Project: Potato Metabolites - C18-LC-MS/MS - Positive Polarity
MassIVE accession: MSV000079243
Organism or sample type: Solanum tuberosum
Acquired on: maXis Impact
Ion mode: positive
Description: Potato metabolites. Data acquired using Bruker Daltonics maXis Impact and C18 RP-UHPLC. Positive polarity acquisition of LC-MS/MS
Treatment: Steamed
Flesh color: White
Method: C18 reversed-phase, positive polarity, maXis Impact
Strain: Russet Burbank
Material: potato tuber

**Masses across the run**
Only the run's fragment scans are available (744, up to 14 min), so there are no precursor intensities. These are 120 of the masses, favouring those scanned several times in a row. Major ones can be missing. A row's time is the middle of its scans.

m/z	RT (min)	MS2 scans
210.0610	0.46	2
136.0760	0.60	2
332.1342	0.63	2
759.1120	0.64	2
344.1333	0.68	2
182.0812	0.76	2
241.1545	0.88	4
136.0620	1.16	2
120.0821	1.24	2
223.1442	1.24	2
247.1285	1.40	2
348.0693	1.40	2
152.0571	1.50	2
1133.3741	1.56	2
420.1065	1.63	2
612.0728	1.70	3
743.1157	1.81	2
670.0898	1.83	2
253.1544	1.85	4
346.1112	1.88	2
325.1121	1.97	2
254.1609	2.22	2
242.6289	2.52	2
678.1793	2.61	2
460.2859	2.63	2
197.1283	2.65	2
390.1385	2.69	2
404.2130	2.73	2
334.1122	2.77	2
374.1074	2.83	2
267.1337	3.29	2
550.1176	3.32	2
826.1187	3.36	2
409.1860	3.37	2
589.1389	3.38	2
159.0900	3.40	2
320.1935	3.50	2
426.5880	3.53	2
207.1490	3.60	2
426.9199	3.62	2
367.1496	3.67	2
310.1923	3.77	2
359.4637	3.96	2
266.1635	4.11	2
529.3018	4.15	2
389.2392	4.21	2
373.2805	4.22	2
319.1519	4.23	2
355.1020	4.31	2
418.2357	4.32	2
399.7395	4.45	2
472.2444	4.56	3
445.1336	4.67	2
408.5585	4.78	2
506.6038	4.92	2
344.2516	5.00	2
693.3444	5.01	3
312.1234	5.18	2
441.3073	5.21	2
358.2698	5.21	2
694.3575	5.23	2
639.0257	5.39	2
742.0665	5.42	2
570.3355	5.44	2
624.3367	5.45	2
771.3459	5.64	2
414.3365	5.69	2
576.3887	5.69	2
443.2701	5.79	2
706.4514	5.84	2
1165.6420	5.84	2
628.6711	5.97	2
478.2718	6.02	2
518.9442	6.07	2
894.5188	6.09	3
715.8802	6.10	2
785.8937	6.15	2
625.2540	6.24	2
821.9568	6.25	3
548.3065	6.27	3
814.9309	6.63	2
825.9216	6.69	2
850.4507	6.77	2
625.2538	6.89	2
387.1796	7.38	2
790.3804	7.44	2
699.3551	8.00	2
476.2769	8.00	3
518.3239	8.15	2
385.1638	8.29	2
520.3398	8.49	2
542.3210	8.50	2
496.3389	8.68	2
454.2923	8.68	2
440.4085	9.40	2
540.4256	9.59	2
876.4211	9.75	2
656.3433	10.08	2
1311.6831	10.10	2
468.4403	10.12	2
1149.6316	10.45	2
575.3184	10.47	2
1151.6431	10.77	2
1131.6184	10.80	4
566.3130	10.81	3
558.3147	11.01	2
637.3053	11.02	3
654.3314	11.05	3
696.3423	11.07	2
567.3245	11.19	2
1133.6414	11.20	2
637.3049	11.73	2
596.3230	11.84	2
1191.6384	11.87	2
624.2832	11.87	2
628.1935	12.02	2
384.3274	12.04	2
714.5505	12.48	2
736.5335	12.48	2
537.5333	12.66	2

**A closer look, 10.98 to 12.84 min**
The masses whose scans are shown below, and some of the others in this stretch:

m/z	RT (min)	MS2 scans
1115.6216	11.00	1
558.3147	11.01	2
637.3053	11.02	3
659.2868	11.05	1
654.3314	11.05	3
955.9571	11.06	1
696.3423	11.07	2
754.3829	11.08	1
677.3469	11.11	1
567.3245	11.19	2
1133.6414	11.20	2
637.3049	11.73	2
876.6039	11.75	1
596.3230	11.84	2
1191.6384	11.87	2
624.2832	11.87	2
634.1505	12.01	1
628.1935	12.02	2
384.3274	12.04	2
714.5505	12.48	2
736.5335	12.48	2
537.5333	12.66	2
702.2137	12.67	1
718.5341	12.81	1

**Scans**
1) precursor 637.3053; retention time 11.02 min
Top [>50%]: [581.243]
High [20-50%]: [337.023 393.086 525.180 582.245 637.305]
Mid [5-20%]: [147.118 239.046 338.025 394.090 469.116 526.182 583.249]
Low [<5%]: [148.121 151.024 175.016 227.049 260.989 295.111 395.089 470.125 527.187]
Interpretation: Tentative composition C33H51O8P2+. Confidence 0.58.
Chance of each structure for C33H50O8P2 [M+H]+: 47% CC(C)(C)c1ccc(OP2(=O)OCC3(CO2)COP(=O)(Oc2ccc(C(C)(C)C)cc2C(C)(C)C)OC3)c(C(C)(C)C)c1 | 53% none of these
Peak formulas, by exact mass: 637.305 C33H51O8P2+ precursor | 581.243 C29H43O8P2+ loss of C4H8 | 525.180 C25H35O8P2+ loss of C8H16 | 469.116 C21H27O8P2+ loss of C12H24 | 393.086 C15H23O8P2+ | 337.023 C11H15O8P2+

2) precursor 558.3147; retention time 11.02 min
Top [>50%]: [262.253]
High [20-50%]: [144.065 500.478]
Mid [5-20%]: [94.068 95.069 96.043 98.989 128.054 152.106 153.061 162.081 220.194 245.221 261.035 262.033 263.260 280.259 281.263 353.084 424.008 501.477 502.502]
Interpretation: By mass alone: 144.065 C6H10NO3+.

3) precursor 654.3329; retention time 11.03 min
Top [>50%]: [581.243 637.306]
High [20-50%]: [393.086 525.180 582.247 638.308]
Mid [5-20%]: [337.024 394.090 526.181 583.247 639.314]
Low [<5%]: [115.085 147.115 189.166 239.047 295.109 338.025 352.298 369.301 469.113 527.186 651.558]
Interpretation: Tentative composition C33H54NO8P2+. This spectrum alone may not be enough to confirm it. Confidence 0.60.
Chance of each structure for C33H50O8P2 [M+NH4]+: 30% CC(C)(C)c1ccc(OP2(=O)OCC3(CO2)COP(=O)(Oc2ccc(C(C)(C)C)cc2C(C)(C)C)OC3)c(C(C)(C)C)c1 | 70% none of these
Peak formulas, by exact mass: 637.306 C33H51O8P2+ loss of NH3 | 581.243 C29H43O8P2+ loss of C4H11N | 525.180 C25H35O8P2+ loss of C8H19N | 393.086 C15H23O8P2+

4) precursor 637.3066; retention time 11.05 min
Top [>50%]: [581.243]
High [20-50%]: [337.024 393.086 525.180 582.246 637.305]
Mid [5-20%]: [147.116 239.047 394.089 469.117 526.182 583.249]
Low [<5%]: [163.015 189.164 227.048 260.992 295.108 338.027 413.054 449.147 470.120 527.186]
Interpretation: Tentative composition C33H51O8P2+. Confidence 0.58.
Chance of each structure for C33H50O8P2 [M+H]+: 47% CC(C)(C)c1ccc(OP2(=O)OCC3(CO2)COP(=O)(Oc2ccc(C(C)(C)C)cc2C(C)(C)C)OC3)c(C(C)(C)C)c1 | 53% none of these
Peak formulas, by exact mass: 637.305 C33H51O8P2+ precursor | 581.243 C29H43O8P2+ loss of C4H8 | 525.180 C25H35O8P2+ loss of C8H16 | 469.117 C21H27O8P2+ loss of C12H24 | 393.086 C15H23O8P2+ | 239.047 C11H12O4P+ | 147.116 C11H15+

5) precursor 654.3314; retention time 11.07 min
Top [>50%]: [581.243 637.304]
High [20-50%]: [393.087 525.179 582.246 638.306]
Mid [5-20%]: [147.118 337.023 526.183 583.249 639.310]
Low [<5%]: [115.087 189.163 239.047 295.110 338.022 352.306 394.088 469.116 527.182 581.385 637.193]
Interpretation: Tentative composition C33H54NO8P2+. This spectrum alone may not be enough to confirm it. Confidence 0.62.
Chance of each structure for C33H50O8P2 [M+NH4]+: 30% CC(C)(C)c1ccc(OP2(=O)OCC3(CO2)COP(=O)(Oc2ccc(C(C)(C)C)cc2C(C)(C)C)OC3)c(C(C)(C)C)c1 | 70% none of these
Peak formulas, by exact mass: 637.304 C33H51O8P2+ loss of NH3 | 581.243 C29H43O8P2+ loss of C4H11N | 525.179 C25H35O8P2+ loss of C8H19N | 469.116 C21H27O8P2+ loss of C12H27N | 393.087 C15H23O8P2+ | 337.023 C11H15O8P2+ | 239.047 C11H12O4P+

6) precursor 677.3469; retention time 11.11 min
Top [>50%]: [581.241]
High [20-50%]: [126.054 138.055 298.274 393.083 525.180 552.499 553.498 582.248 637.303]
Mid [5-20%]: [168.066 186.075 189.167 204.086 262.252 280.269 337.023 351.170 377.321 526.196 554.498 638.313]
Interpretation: By mass alone: 168.066 C8H10NO3+.

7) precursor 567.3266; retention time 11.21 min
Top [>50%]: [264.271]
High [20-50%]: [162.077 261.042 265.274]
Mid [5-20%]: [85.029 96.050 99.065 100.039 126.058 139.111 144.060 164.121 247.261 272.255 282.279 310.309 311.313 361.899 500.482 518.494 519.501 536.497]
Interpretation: By mass alone: 100.039 C4H6NO2+, 85.029 C4H5O2+.

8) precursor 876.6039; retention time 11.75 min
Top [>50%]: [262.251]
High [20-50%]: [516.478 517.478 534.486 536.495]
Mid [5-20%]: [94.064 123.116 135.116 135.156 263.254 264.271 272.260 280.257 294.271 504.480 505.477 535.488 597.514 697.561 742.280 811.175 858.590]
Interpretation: Neutral losses: H2O to 858.590. By mass alone: 123.116 C9H15+.

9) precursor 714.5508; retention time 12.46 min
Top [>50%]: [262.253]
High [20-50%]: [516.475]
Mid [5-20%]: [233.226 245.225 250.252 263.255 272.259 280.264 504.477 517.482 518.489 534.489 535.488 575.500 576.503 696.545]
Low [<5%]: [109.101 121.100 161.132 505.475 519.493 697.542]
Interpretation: A weak lead: HexCer 34:2;O3, C40H75NO9, [M+H]+. Confidence 0.52.
Peak formulas, by exact mass: 575.500 C37H67O4+ loss of C3H9NO5 | 535.488 C38H63O+ | 534.489 C34H64NO3+ loss of C6H12O6 | 517.482 C31H65O5+ loss of C9H11NO4 | 504.477 C33H62NO2+ | 280.264 C18H34NO+ | 272.259 C16H34NO2+ | 262.253 C18H32N+ | 250.252 C17H32N+ | 245.225 C18H29+ | 233.226 C17H29+ | 109.101 C8H13+

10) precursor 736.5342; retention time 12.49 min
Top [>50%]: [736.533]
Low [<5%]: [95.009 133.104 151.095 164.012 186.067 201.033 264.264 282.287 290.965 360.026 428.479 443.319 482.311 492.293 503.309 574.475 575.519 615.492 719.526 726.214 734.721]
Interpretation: Appears at about the same time as scan 9, and the two masses fit one molecule, C40H75NO9, as [M+H]+ there and [M+Na]+ here. That would make the ion C40H75NNaO9+.

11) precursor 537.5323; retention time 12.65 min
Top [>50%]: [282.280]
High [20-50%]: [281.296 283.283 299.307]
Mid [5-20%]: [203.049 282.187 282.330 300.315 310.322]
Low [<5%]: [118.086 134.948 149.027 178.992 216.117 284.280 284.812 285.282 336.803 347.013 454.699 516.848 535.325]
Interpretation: [M+H]+ of C34H68N2O2; a weak lead is N-[2-(hexadecanoylamino)ethyl]hexadecanamide, CCCCCCCCCCCCCCCC(=O)NCCNC(=O)CCCCCCCCCCCCCCC or something close to it. Confidence 0.64. Likely class: Fatty Acyls.
Peak formulas, by exact mass: 299.307 C18H39N2O+ | 282.280 C18H36NO+ | 281.296 C18H37N2+ | 118.086 C5H12NO2+

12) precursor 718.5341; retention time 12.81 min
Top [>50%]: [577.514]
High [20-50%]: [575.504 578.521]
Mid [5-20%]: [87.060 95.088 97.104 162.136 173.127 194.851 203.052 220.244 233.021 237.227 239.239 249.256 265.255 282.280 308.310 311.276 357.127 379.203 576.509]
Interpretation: [M+H]+ of PE 34:1, C39H76NO8P (rule-based lipid annotation).
Peak formulas, by exact mass: 576.509 C33H71NO4P+ loss of C6H6O4 | 575.504 C37H67O4+ | 379.203 C21H32O4P+ | 282.280 C18H36NO+ | 249.256 C18H33+ | 233.021 C8H10O6P+

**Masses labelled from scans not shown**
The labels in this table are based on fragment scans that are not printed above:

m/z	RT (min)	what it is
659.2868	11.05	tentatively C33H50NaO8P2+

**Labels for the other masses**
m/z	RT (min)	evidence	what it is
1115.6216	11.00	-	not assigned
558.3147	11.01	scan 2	not assigned
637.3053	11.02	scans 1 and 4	tentatively C33H51O8P2+
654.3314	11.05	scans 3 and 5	tentatively C33H54NO8P2+
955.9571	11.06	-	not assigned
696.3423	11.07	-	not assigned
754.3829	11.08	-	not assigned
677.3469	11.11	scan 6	not assigned
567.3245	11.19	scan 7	not assigned
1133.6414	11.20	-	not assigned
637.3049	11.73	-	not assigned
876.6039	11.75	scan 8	not assigned
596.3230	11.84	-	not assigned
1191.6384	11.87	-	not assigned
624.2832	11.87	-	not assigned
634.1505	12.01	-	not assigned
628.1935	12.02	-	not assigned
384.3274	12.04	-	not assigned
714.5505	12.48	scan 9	tentatively HexCer 34:2;O3, C40H75NO9 [M+H]+
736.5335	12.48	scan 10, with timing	probably [M+Na]+ of the molecule that gives 714.5505 (tentatively HexCer 34:2;O3)
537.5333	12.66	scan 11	tentatively N-[2-(hexadecanoylamino)ethyl]hexadecanamide or an isomer, C34H68N2O2 [M+H]+, usually a lab contaminant
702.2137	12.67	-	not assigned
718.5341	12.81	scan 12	PE 34:1, C39H76NO8P [M+H]+

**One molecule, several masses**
- At 12.48 min, 2 masses probably come from one molecule, tentatively HexCer 34:2;O3 (C40H75NO9): 714.5505 [M+H]+ and 736.5335 [M+Na]+.